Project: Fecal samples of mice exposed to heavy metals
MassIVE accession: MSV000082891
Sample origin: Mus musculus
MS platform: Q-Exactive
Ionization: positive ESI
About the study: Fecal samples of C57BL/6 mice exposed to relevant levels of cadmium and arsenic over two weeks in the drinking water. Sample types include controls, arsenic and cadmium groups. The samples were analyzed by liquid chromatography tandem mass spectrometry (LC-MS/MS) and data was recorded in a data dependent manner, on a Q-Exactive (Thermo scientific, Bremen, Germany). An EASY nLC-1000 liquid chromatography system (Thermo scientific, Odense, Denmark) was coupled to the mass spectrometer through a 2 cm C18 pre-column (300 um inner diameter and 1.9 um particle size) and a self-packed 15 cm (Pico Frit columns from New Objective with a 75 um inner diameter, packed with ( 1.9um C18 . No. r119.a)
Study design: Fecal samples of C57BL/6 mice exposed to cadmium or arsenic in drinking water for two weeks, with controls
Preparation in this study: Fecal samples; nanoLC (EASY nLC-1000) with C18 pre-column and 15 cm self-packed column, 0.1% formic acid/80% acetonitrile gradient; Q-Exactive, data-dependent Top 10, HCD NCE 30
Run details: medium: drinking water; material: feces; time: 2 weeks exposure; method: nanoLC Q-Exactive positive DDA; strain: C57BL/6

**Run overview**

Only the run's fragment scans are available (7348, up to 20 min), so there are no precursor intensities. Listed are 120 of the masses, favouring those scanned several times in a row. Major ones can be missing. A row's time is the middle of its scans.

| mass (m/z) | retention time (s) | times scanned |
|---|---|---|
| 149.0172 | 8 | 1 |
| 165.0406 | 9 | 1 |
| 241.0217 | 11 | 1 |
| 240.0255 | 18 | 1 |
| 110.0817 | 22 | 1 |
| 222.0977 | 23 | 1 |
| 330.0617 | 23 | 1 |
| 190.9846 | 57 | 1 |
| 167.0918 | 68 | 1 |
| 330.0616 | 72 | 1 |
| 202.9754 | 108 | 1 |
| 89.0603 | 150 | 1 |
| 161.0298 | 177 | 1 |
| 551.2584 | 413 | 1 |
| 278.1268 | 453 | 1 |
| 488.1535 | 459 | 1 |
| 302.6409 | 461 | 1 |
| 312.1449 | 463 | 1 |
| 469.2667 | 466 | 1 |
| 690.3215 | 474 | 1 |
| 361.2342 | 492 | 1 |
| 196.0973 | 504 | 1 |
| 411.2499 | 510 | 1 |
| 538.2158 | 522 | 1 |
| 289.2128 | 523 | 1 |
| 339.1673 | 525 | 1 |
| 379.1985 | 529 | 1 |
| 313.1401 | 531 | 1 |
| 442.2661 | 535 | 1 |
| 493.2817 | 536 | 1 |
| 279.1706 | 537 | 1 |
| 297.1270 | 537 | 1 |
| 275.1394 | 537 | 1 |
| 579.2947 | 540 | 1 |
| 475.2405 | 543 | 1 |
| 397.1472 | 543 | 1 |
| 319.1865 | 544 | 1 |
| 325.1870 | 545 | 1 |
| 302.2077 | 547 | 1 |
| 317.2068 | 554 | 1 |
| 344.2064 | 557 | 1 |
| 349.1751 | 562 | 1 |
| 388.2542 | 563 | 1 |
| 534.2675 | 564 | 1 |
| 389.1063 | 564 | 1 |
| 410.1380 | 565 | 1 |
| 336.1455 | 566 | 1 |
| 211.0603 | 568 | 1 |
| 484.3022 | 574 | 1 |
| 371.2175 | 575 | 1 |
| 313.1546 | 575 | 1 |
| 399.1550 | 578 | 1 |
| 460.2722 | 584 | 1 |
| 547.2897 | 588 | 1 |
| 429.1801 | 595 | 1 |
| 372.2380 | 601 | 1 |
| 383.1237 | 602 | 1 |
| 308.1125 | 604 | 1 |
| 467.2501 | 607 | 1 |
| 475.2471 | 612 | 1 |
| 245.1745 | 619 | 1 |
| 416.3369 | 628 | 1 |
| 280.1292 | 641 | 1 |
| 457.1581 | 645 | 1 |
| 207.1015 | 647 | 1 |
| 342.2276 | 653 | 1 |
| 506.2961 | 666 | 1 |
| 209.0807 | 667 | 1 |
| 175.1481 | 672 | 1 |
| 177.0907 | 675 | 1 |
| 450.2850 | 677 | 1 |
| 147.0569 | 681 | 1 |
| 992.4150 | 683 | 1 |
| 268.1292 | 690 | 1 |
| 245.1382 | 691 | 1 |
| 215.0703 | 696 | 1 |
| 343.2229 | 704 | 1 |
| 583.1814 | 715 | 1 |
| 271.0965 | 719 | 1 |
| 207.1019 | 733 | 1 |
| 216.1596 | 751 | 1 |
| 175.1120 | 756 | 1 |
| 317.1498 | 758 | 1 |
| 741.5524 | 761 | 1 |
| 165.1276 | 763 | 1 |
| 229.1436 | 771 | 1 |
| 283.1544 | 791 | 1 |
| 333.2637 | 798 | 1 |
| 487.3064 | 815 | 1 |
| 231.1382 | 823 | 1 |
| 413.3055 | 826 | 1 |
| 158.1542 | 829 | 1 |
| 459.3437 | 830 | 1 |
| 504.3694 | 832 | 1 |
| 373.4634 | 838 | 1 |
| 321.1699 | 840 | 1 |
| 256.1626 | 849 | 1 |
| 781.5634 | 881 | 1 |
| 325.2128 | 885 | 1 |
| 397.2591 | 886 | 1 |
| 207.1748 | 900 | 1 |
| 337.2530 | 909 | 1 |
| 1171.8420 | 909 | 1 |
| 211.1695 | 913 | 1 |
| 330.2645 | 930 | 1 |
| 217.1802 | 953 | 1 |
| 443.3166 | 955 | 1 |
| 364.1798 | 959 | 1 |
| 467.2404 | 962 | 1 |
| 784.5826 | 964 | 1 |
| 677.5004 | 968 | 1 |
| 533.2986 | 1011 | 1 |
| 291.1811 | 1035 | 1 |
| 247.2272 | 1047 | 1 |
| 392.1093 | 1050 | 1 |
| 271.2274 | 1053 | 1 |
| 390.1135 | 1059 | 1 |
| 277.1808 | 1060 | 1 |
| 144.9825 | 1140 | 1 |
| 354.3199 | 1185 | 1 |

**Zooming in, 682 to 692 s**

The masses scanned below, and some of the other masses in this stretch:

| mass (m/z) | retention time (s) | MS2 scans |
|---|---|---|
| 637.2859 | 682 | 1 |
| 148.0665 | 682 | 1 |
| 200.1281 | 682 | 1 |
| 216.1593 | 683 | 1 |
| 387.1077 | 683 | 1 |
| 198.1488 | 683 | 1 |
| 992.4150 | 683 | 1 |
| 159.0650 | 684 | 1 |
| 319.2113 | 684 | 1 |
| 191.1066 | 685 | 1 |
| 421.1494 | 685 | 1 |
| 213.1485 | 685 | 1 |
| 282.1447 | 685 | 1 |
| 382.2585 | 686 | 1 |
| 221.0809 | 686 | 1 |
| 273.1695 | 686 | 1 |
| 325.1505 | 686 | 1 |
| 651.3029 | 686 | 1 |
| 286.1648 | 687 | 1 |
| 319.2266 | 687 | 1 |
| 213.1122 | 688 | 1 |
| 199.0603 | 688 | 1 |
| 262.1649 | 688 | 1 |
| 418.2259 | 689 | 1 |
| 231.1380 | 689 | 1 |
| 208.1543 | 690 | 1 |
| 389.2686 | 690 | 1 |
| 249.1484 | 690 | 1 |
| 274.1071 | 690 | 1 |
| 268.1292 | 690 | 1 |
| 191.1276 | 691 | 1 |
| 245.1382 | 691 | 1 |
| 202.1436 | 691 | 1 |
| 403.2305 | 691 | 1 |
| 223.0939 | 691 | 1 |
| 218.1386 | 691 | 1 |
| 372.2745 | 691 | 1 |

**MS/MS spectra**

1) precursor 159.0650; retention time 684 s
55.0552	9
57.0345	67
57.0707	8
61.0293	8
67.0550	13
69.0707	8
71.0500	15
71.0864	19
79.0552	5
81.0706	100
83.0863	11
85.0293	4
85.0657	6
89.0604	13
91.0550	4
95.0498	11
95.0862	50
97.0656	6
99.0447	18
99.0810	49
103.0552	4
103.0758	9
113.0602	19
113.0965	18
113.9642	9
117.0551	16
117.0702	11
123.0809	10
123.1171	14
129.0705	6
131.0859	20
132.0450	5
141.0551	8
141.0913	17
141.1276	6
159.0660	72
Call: Composition C7H11O4+; not identified further. Estimated probability 0.99.
Annotated peaks:
- m/z 159.0660 C7H11O4+ (precursor)
- m/z 141.0551 C7H9O3+ loss of H2O
- m/z 117.0551 C5H9O3+ loss of C2H2O
- m/z 113.0602 C6H9O2+ loss of CH2O2
- m/z 103.0758 C5H11O2+ loss of C2O2
- m/z 99.0447 C5H7O2+ loss of C2H4O2
- m/z 97.0656 C6H9O+ loss of CH2O3
- m/z 95.0498 C6H7O+ loss of CH2O2 + H2O
- m/z 89.0604 C4H9O2+ loss of C3H2O2
- m/z 85.0657 C5H9O+ loss of C2H2O3
- m/z 85.0293 C4H5O2+ loss of C3H6O2
- m/z 81.0706 C6H9+ loss of CH2O4
- m/z 79.0552 C6H7+ loss of CH4O4
- m/z 71.0864 C5H11+ loss of C2O4
- m/z 71.0500 C4H7O+ loss of C3H4O3
- m/z 69.0707 C5H9+ loss of C2H2O4
- m/z 67.0550 C5H7+ loss of C2H4O4
- m/z 61.0293 C2H5O2+ loss of C5H6O2
- m/z 57.0707 C4H9+ loss of C3H2O4
- m/z 57.0345 C3H5O+ loss of C4H6O3
- m/z 55.0552 C4H7+ loss of C3H4O4

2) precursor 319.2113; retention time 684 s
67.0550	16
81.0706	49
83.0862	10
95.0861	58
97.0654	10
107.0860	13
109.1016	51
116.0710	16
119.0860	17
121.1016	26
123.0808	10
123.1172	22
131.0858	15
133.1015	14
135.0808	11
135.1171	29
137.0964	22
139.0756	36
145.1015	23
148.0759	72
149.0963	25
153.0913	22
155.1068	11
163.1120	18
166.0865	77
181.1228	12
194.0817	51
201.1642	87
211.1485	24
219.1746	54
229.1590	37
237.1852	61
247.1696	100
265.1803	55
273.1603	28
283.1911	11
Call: Ion C16H31O6+, likely [M+H]+ of C16H30O6; structure open. Estimated probability 0.93.
Annotated peaks:
- m/z 283.1911 C16H27O4+ loss of 2 H2O
- m/z 265.1803 C16H25O3+ loss of 3 H2O
- m/z 247.1696 C16H23O2+
- m/z 237.1852 C15H25O2+
- m/z 229.1590 C16H21O+
- m/z 219.1746 C15H23O+
- m/z 201.1642 C15H21+
- m/z 163.1120 C11H15O+
- m/z 155.1068 C9H15O2+ loss of C7H16O4
- m/z 153.0913 C9H13O2+
- m/z 149.0963 C10H13O+
- m/z 145.1015 C11H13+
- m/z 139.0756 C8H11O2+
- m/z 137.0964 C9H13O+
- m/z 135.1171 C10H15+
- m/z 135.0808 C9H11O+
- m/z 133.1015 C10H13+
- m/z 131.0858 C10H11+
- m/z 123.1172 C9H15+ loss of C7H16O6
- m/z 123.0808 C8H11O+
- m/z 121.1016 C9H13+
- m/z 119.0860 C9H11+
- m/z 109.1016 C8H13+
- m/z 107.0860 C8H11+
- m/z 97.0654 C6H9O+
- m/z 95.0861 C7H11+
- m/z 83.0862 C6H11+
- m/z 81.0706 C6H9+
- m/z 67.0550 C5H7+
Structure candidates for C16H30O6 [M+H]+, most likely first:
- 28% 7,8-dihydroxyhexadecanedioic acid, O=C(O)CCCCCCCC(O)C(O)CCCCCC(=O)O
- 72% other

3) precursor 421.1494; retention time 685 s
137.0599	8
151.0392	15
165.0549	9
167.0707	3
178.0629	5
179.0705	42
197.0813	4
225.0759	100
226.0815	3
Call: Composition C21H25O9+; not identified further. Estimated probability 0.99.
Annotated peaks:
- m/z 225.0759 C11H13O5+ loss of C10H12O4
- m/z 197.0813 C10H13O4+
- m/z 179.0705 C10H11O3+
- m/z 165.0549 C9H9O3+
- m/z 151.0392 C8H7O3+
- m/z 137.0599 C8H9O2+

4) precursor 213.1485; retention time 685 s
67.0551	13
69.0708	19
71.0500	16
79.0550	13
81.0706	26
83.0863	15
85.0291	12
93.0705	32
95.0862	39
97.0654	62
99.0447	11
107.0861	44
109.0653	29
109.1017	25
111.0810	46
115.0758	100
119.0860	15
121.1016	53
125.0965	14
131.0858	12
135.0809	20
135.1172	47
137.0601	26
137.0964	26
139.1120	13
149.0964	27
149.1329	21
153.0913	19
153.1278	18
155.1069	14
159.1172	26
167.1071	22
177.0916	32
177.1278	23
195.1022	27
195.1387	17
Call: Level 3: related to the [M+H]+ ion of 5-Dodecanolide, CCCCCCCC1CCCC(=O)O1, with +O -H2 (+13.9793 Da). Formula C12H20O3, [M+H]+. Treat the relationship as a lead only.
Annotated peaks:
- m/z 195.1387 C12H19O2+ loss of H2O
- m/z 177.1278 C12H17O+ loss of 2 H2O
- m/z 167.1071 C10H15O2+ loss of C2H6O
- m/z 153.1278 C10H17O+ loss of C2H4O2
- m/z 153.0913 C9H13O2+ loss of C3H8O
- m/z 149.0964 C10H13O+
- m/z 139.1120 C9H15O+ loss of C3H6O2
- m/z 137.0964 C9H13O+ loss of C3H8O2
- m/z 135.1172 C10H15+ loss of C2H6O3
- m/z 135.0809 C9H11O+
- m/z 125.0965 C8H13O+ loss of C4H8O2
- m/z 121.1016 C9H13+ loss of C3H8O3
- m/z 115.0758 C6H11O2+ loss of C6H10O
- m/z 111.0810 C7H11O+ loss of C5H10O2
- m/z 109.1017 C8H13+ loss of C4H8O3
- m/z 109.0653 C7H9O+ loss of C5H12O2
- m/z 107.0861 C8H11+ loss of C4H10O3
- m/z 99.0447 C5H7O2+ loss of C7H14O
- m/z 97.0654 C6H9O+ loss of C6H12O2
- m/z 95.0862 C7H11+ loss of C5H10O3
- m/z 93.0705 C7H9+ loss of C5H12O3
- m/z 83.0863 C6H11+ loss of C6H10O3
- m/z 81.0706 C6H9+ loss of C6H12O3
- m/z 79.0550 C6H7+ loss of C6H14O3
- m/z 71.0500 C4H7O+ loss of C8H14O2
- m/z 69.0708 C5H9+ loss of C7H12O3
- m/z 67.0551 C5H7+ loss of C7H14O3

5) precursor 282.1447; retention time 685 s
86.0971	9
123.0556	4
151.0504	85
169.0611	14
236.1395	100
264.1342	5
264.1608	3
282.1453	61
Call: Ion C13H20N3O4+, likely [M+H]+ of C13H19N3O4; structure open. Estimated probability 0.97.
Annotated peaks:
- m/z 282.1453 C13H20N3O4+ (precursor)
- m/z 264.1342 C13H18N3O3+ loss of H2O
- m/z 236.1395 C12H18N3O2+ loss of CH2O2
- m/z 169.0611 C7H9N2O3+ loss of C6H11NO
- m/z 151.0504 C7H7N2O2+ loss of C6H13NO2
- m/z 123.0556 C6H7N2O+ loss of C7H13NO3
- m/z 86.0971 C5H12N+ loss of C8H8N2O4
Structure candidates for C13H19N3O4 [M+H]+, most likely first:
- 12% CCC(C)C(NC(=O)c1cc(N)cc(N)c1O)C(=O)O (in silico)
- 88% other

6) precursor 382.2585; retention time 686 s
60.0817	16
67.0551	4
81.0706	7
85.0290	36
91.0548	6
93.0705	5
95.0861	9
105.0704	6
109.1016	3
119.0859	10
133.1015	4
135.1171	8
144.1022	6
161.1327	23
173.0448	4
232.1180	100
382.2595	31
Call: Ion C21H36NO5+, likely [M+H]+ of C21H35NO5; structure open. Estimated probability 0.78.
Annotated peaks:
- m/z 382.2595 C21H36NO5+ (precursor)
- m/z 232.1180 C10H18NO5+ loss of C11H18
- m/z 161.1327 C12H17+
- m/z 144.1022 C7H14NO2+
- m/z 135.1171 C10H15+
- m/z 133.1015 C10H13+
- m/z 119.0859 C9H11+
- m/z 105.0704 C8H9+
- m/z 95.0861 C7H11+
- m/z 93.0705 C7H9+
- m/z 91.0548 C7H7+
- m/z 85.0290 C4H5O2+
- m/z 81.0706 C6H9+
- m/z 60.0817 C3H10N+

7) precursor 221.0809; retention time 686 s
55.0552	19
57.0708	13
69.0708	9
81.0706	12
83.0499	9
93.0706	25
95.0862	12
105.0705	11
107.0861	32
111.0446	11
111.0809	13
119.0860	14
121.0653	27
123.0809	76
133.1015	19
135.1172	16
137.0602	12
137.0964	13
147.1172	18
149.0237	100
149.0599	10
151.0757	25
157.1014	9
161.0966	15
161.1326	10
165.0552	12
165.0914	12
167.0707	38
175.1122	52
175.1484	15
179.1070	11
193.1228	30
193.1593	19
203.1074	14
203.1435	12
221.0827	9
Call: Composition C12H13O4+; not identified further. Estimated probability 0.98.
Annotated peaks:
- m/z 221.0827 C12H13O4+ (precursor)
- m/z 167.0707 C9H11O3+ loss of C3H2O
- m/z 165.0914 C10H13O2+ loss of C2O2
- m/z 165.0552 C9H9O3+ loss of C3H4O
- m/z 151.0757 C9H11O2+ loss of C3H2O2
- m/z 149.0599 C9H9O2+ loss of C3H4O2
- m/z 149.0237 C8H5O3+ loss of C4H8O
- m/z 137.0964 C9H13O+ loss of C3O3
- m/z 137.0602 C8H9O2+ loss of C4H4O2
- m/z 133.1015 C10H13+ loss of C2O4
- m/z 123.0809 C8H11O+ loss of C4H2O3
- m/z 121.0653 C8H9O+ loss of C4H4O3
- m/z 119.0860 C9H11+ loss of C3H2O4
- m/z 111.0446 C6H7O2+ loss of C6H6O2
- m/z 107.0861 C8H11+ loss of C4H2O4
- m/z 105.0705 C8H9+ loss of C4H4O4
- m/z 93.0706 C7H9+ loss of C5H4O4
- m/z 83.0499 C5H7O+ loss of C7H6O3
- m/z 81.0706 C6H9+ loss of C6H4O4
- m/z 69.0708 C5H9+ loss of C7H4O4
- m/z 57.0708 C4H9+ loss of C8H4O4
- m/z 55.0552 C4H7+ loss of C8H6O4

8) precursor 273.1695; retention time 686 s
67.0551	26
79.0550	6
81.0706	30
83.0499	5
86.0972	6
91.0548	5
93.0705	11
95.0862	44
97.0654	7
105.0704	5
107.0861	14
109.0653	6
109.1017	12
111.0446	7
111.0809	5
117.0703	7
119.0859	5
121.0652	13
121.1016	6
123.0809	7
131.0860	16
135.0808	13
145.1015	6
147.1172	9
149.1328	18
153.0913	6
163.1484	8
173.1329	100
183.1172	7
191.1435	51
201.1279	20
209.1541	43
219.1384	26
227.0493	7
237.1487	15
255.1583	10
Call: Level 3: related to the [M+H]+ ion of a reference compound, O=C(O)CCCCCCCCCCC(=O)CCCCC(=O)O, with -C3H6 (-42.0470 Da). Formula C14H24O5, [M+H]+. The scaffold is a hypothesis.
Annotated peaks:
- m/z 237.1487 C14H21O3+ loss of 2 H2O
- m/z 219.1384 C14H19O2+ loss of 3 H2O
- m/z 209.1541 C13H21O2+ loss of CH2O2 + H2O
- m/z 201.1279 C14H17O+
- m/z 191.1435 C13H19O+
- m/z 183.1172 C14H15+
- m/z 173.1329 C13H17+
- m/z 153.0913 C9H13O2+ loss of C5H12O3
- m/z 149.1328 C11H17+ loss of C3H8O5
- m/z 147.1172 C11H15+
- m/z 145.1015 C11H13+
- m/z 135.0808 C9H11O+
- m/z 131.0860 C10H11+
- m/z 123.0809 C8H11O+ loss of C6H14O4
- m/z 121.1016 C9H13+ loss of C5H12O5
- m/z 121.0652 C8H9O+
- m/z 119.0859 C9H11+
- m/z 117.0703 C9H9+
- m/z 111.0809 C7H11O+ loss of C7H14O4
- m/z 109.1017 C8H13+ loss of C6H12O5
- m/z 109.0653 C7H9O+ loss of C7H16O4
- m/z 107.0861 C8H11+ loss of C6H14O5
- m/z 105.0704 C8H9+
- m/z 97.0654 C6H9O+ loss of C8H16O4
- m/z 95.0862 C7H11+ loss of C7H14O5
- m/z 93.0705 C7H9+ loss of C7H16O5
- m/z 91.0548 C7H7+
- m/z 81.0706 C6H9+ loss of C8H16O5
- m/z 79.0550 C6H7+ loss of C8H18O5
- m/z 67.0551 C5H7+

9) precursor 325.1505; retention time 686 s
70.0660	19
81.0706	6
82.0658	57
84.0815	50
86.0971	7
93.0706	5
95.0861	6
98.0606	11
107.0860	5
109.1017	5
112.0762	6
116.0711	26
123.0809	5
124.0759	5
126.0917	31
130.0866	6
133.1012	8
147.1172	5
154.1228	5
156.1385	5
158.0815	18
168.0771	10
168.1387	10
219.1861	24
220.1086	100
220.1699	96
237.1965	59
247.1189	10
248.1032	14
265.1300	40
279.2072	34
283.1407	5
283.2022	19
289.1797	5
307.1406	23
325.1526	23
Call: Ion C14H21N4O5+, likely [M+H]+ of C14H20N4O5; structure open. Estimated probability 0.76.
Annotated peaks:
- m/z 325.1526 C14H21N4O5+ (precursor)
- m/z 307.1406 C14H19N4O4+ loss of H2O
- m/z 283.1407 C12H19N4O4+ loss of C2H2O
- m/z 265.1300 C12H17N4O3+ loss of C2H4O2
- m/z 248.1032 C12H14N3O3+ loss of C2H7NO2
- m/z 247.1189 C12H15N4O2+ loss of C2H6O3
- m/z 220.1699 C12H20N4+•
- m/z 220.1086 C11H14N3O2+ loss of C3H7NO3
- m/z 168.1387 C10H18NO+ loss of C4H3N3O4
- m/z 168.0771 C7H10N3O2+ loss of C7H11NO3
- m/z 158.0815 C7H12NO3+ loss of C7H9N3O2
- m/z 156.1385 C9H18NO+ loss of C5H3N3O4
- m/z 154.1228 C9H16NO+ loss of C5H5N3O4
- m/z 147.1172 C11H15+ loss of C3H6N4O5
- m/z 133.1012 C10H13+ loss of C4H8N4O5
- m/z 130.0866 C6H12NO2+ loss of C8H9N3O3
- m/z 126.0917 C7H12NO+ loss of C7H9N3O4
- m/z 124.0759 C7H10NO+
- m/z 123.0809 C8H11O+
- m/z 116.0711 C5H10NO2+
- m/z 112.0762 C6H10NO+
- m/z 109.1017 C8H13+
- m/z 107.0860 C8H11+
- m/z 98.0606 C5H8NO+
- m/z 95.0861 C7H11+
- m/z 93.0706 C7H9+
- m/z 86.0971 C5H12N+
- m/z 84.0815 C5H10N+
- m/z 82.0658 C5H8N+
- m/z 81.0706 C6H9+
- m/z 70.0660 C4H8N+

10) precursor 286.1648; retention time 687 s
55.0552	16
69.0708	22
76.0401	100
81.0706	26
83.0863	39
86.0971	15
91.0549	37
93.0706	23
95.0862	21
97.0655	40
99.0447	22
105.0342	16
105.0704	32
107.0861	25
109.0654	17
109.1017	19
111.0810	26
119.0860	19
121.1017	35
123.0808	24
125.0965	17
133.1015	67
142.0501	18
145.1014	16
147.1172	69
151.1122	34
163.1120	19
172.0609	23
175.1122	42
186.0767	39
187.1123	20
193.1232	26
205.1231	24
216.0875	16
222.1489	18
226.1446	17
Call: Ion C14H24NO5+, likely [M+H]+ of C14H23NO5; structure open. Estimated probability 0.80.
Annotated peaks:
- m/z 226.1446 C12H20NO3+ loss of C2H4O2
- m/z 222.1489 C13H20NO2+ loss of CH2O2 + H2O
- m/z 216.0875 C9H14NO5+ loss of C5H10
- m/z 205.1231 C13H17O2+
- m/z 193.1232 C12H17O2+ loss of C2H7NO3
- m/z 187.1123 C13H15O+
- m/z 186.0767 C8H12NO4+ loss of C6H12O
- m/z 175.1122 C12H15O+
- m/z 172.0609 C7H10NO4+ loss of C7H14O
- m/z 163.1120 C11H15O+ loss of C3H9NO4
- m/z 151.1122 C10H15O+ loss of C4H9NO4
- m/z 147.1172 C11H15+ loss of C3H9NO5
- m/z 145.1014 C11H13+
- m/z 142.0501 C6H8NO3+ loss of C8H16O2
- m/z 133.1015 C10H13+ loss of C4H11NO5
- m/z 125.0965 C8H13O+ loss of C6H11NO4
- m/z 123.0808 C8H11O+ loss of C6H13NO4
- m/z 121.1017 C9H13+ loss of C5H11NO5
- m/z 119.0860 C9H11+ loss of C5H13NO5
- m/z 111.0810 C7H11O+ loss of C7H13NO4
- m/z 109.1017 C8H13+ loss of C6H11NO5
- m/z 109.0654 C7H9O+ loss of C7H15NO4
- m/z 107.0861 C8H11+ loss of C6H13NO5
- m/z 105.0704 C8H9+ loss of C6H15NO5
- m/z 105.0342 C7H5O+
- m/z 99.0447 C5H7O2+ loss of C9H17NO3
- m/z 97.0655 C6H9O+ loss of C8H15NO4
- m/z 95.0862 C7H11+ loss of C7H13NO5
- m/z 93.0706 C7H9+ loss of C7H15NO5
- m/z 91.0549 C7H7+ loss of C7H17NO5
- m/z 86.0971 C5H12N+
- m/z 83.0863 C6H11+
- m/z 81.0706 C6H9+
- m/z 76.0401 C2H6NO2+
- m/z 69.0708 C5H9+
- m/z 55.0552 C4H7+

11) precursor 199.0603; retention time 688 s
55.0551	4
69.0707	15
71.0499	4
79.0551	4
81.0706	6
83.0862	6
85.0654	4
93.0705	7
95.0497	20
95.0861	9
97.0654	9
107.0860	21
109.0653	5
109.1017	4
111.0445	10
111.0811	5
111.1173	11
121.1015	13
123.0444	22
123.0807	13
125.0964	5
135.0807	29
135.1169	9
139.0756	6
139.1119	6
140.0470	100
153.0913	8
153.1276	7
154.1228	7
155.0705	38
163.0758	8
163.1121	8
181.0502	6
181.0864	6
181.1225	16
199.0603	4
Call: [M+H]+ of C9H10O5; a weak lead is Syringic acid, COc1cc(C(=O)O)cc(OC)c1O or something close to it. Estimated probability 0.50. Likely class: Benzene and substituted derivatives.
Annotated peaks:
- m/z 199.0603 C9H11O5+ (precursor)
- m/z 181.0502 C9H9O4+ loss of H2O
- m/z 155.0705 C8H11O3+ loss of CO2
- m/z 140.0470 C7H8O3+•
- m/z 123.0444 C7H7O2+ loss of C2H4O3
- m/z 111.0811 C7H11O+ loss of C2O4
- m/z 111.0445 C6H7O2+ loss of C3H4O3
- m/z 109.0653 C7H9O+ loss of C2H2O4
- m/z 97.0654 C6H9O+ loss of C3H2O4
- m/z 95.0497 C6H7O+ loss of C3H4O4
- m/z 93.0705 C7H9+ loss of C2H2O5
- m/z 83.0862 C6H11+ loss of C3O5
- m/z 81.0706 C6H9+ loss of C3H2O5
- m/z 71.0499 C4H7O+ loss of C5H4O4
- m/z 69.0707 C5H9+ loss of C4H2O5
Structure candidates for C9H10O5 [M+H]+, most likely first:
- 31% Syringic acid, COc1cc(C(=O)O)cc(OC)c1O
- 16% 3-Hydroxy-4,5-dimethoxybenzoic acid, COc1cc(C(=O)O)cc(O)c1OC
- 53% other

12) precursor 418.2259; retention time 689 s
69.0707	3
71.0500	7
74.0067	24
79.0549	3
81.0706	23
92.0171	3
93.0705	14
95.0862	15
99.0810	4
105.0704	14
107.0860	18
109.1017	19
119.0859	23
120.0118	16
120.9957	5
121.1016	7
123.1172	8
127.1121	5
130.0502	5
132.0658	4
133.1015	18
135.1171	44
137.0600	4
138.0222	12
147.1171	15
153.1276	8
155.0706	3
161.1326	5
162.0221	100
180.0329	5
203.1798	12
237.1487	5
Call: Ion C20H36NO6S+, likely [M+H]+ of C20H35NO6S; structure open. Estimated probability 0.88.
Annotated peaks:
- m/z 237.1487 C14H21O3+ loss of C6H15NO3S
- m/z 203.1798 C15H23+
- m/z 180.0329 C5H10NO4S+
- m/z 162.0221 C5H8NO3S+
- m/z 161.1326 C12H17+
- m/z 153.1276 C10H17O+
- m/z 147.1171 C11H15+
- m/z 138.0222 C3H8NO3S+
- m/z 135.1171 C10H15+
- m/z 133.1015 C10H13+
- m/z 130.0502 C5H8NO3+
- m/z 127.1121 C8H15O+
- m/z 123.1172 C9H15+
- m/z 121.1016 C9H13+
- m/z 120.9957 C3H5O3S+
- m/z 120.0118 C3H6NO2S+
- m/z 119.0859 C9H11+
- m/z 109.1017 C8H13+
- m/z 107.0860 C8H11+
- m/z 105.0704 C8H9+
- m/z 99.0810 C6H11O+
- m/z 95.0862 C7H11+
- m/z 93.0705 C7H9+
- m/z 81.0706 C6H9+
- m/z 74.0067 C2H4NS+
- m/z 71.0500 C4H7O+
Structure candidates for C20H35NO6S [M+H]+, most likely first:
- 15% CC(=O)NC(CS(=O)CC=C(C)CCC=C(C)CCC(O)C(C)(C)O)C(=O)O (in silico)
- 85% other

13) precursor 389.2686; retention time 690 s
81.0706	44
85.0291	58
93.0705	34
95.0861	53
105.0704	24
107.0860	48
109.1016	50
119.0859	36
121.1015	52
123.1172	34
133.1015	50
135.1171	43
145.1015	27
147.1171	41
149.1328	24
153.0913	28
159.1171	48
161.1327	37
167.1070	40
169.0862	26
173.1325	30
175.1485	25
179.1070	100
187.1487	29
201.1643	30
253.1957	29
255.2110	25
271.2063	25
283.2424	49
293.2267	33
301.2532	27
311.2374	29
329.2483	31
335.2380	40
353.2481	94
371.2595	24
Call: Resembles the [M+H-H2O]+ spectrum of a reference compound (CC(C(O)CC(=O)O)C1CCC2C3C(O)CC4CC(O)CCC4(C)C3CCC12C, m/z 391.2843); the precursor differs by -H2. That gives C24H37O4+. Treat the relationship as a lead only.
Annotated peaks:
- m/z 371.2595 C24H35O3+ loss of H2O
- m/z 353.2481 C24H33O2+ loss of 2 H2O
- m/z 335.2380 C24H31O+ loss of 3 H2O
- m/z 311.2374 C22H31O+ loss of C2H6O3
- m/z 293.2267 C22H29+
- m/z 283.2424 C21H31+ loss of C3H6O4
- m/z 271.2063 C19H27O+ loss of C5H10O3
- m/z 255.2110 C19H27+ loss of C5H10O4
- m/z 253.1957 C19H25+ loss of C5H12O4
- m/z 201.1643 C15H21+ loss of C9H16O4
- m/z 187.1487 C14H19+
- m/z 179.1070 C11H15O2+
- m/z 175.1485 C13H19+
- m/z 173.1325 C13H17+
- m/z 169.0862 C9H13O3+
- m/z 167.1070 C10H15O2+
- m/z 161.1327 C12H17+
- m/z 159.1171 C12H15+
- m/z 149.1328 C11H17+
- m/z 147.1171 C11H15+
- m/z 145.1015 C11H13+
- m/z 135.1171 C10H15+
- m/z 133.1015 C10H13+
- m/z 123.1172 C9H15+
- m/z 121.1015 C9H13+
- m/z 119.0859 C9H11+
- m/z 109.1016 C8H13+
- m/z 107.0860 C8H11+
- m/z 105.0704 C8H9+
- m/z 95.0861 C7H11+
- m/z 93.0705 C7H9+

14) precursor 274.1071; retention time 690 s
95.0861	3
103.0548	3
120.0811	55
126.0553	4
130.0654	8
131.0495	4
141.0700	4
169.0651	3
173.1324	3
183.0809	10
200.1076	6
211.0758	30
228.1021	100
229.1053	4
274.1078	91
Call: Ion C15H16NO4+, likely [M+H]+ of C15H15NO4; structure open. Estimated probability 0.77.
Annotated peaks:
- m/z 274.1078 C15H16NO4+ (precursor)
- m/z 228.1021 C14H14NO2+ loss of CH2O2
- m/z 211.0758 C14H11O2+ loss of CH5NO2
- m/z 200.1076 C13H14NO+ loss of C2H2O3
- m/z 183.0809 C13H11O+ loss of C2H5NO3
- m/z 130.0654 C9H8N+ loss of C6H8O4
- m/z 126.0553 C6H8NO2+ loss of C9H8O2
- m/z 120.0811 C8H10N+ loss of C7H6O4

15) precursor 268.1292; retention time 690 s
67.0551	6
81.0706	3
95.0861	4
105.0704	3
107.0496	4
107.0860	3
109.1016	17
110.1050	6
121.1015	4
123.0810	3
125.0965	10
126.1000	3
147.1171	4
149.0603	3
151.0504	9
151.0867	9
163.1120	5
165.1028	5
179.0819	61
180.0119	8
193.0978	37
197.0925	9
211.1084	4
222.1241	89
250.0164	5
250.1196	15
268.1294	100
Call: Ion formula probably C12H18N3O4+. Estimated probability 0.78.
Annotated peaks:
- m/z 268.1294 C12H18N3O4+ (precursor)
- m/z 250.1196 C12H16N3O3+ loss of H2O
- m/z 222.1241 C11H16N3O2+ loss of CH2O2
- m/z 211.1084 C10H15N2O3+ loss of C2H3NO
- m/z 197.0925 C9H13N2O3+ loss of C3H5NO
- m/z 193.0978 C10H13N2O2+ loss of C2H5NO2
- m/z 179.0819 C9H11N2O2+ loss of C3H7NO2
- m/z 165.1028 C9H13N2O+ loss of C3H5NO3
- m/z 163.1120 C11H15O+ loss of CH3N3O3
- m/z 151.0867 C8H11N2O+ loss of C4H7NO3
- m/z 151.0504 C7H7N2O2+ loss of C5H11NO2
- m/z 147.1171 C11H15+ loss of CH3N3O4
- m/z 125.0965 C8H13O+ loss of C4H5N3O3
- m/z 121.1015 C9H13+ loss of C3H5N3O4
- m/z 109.1016 C8H13+ loss of C4H5N3O4
- m/z 107.0496 C7H7O+ loss of C5H11N3O3
- m/z 95.0861 C7H11+ loss of C5H7N3O4
- m/z 67.0551 C5H7+

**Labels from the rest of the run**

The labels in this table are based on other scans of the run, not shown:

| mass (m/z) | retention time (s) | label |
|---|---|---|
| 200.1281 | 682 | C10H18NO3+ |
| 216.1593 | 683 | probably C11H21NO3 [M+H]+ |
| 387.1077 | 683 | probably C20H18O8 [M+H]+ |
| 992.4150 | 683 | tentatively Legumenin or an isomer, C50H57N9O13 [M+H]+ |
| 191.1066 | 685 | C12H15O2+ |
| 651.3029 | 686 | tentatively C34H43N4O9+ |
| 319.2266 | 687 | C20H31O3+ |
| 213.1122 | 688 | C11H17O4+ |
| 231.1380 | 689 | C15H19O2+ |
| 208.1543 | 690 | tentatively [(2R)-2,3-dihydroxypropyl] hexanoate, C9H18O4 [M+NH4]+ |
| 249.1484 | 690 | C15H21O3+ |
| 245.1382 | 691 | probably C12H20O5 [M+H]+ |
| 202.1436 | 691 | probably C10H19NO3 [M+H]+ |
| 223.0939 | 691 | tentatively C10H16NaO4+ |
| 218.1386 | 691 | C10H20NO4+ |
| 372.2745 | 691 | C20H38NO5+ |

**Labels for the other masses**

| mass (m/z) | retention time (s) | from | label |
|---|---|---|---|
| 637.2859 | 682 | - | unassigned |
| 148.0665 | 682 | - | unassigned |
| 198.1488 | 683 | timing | probably [M+H-H2O]+ of the molecule that gives 216.1593 (C11H21NO3) |
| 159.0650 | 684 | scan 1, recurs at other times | C7H11O4+ (perhaps background, or a peak's tail) |
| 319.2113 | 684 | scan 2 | probably C16H30O6 [M+H]+ |
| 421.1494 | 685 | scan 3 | C21H25O9+ |
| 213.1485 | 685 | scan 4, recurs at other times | probably C12H20O3 [M+H]+ (perhaps background, or a peak's tail) |
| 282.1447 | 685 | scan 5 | probably C13H19N3O4 [M+H]+ |
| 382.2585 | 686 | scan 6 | probably C21H35NO5 [M+H]+ |
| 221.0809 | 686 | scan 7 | C12H13O4+ |
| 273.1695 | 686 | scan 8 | probably C14H24O5 [M+H]+ |
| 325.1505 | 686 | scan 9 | probably C14H20N4O5 [M+H]+ |
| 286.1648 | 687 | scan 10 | probably C14H23NO5 [M+H]+ |
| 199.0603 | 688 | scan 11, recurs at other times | tentatively Syringic acid or an isomer, C9H10O5 [M+H]+ (perhaps background, or a peak's tail) |
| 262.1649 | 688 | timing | probably [M+NH4]+ of the molecule that gives 245.1382 (C12H20O5) |
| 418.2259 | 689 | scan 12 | probably C20H35NO6S [M+H]+ |
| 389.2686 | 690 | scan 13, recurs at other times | C24H37O4+ (perhaps background, or a peak's tail) |
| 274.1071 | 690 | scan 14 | probably C15H15NO4 [M+H]+ |
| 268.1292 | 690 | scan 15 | tentatively C12H18N3O4+ |
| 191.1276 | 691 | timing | probably [M+H]+ of the molecule that gives 208.1543 (tentatively [(2R)-2,3-dihydroxypropyl] hexanoate) |
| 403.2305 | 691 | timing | probably [2M+Na]+ of the molecule that gives 208.1543 (tentatively [(2R)-2,3-dihydroxypropyl] hexanoate) |

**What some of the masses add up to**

- At 683 s, 2 masses probably come from one molecule, C11H21NO3: 216.1593 [M+H]+ and 198.1488 [M+H-H2O]+.
- At 690 s, 3 masses probably come from one molecule, tentatively [(2R)-2,3-dihydroxypropyl] hexanoate (C9H18O4): 208.1543 [M+NH4]+, 191.1276 [M+H]+ and 403.2305 [2M+Na]+.
- At 691 s, 2 masses probably come from one molecule, C12H20O5: 245.1382 [M+H]+ and 262.1649 [M+NH4]+.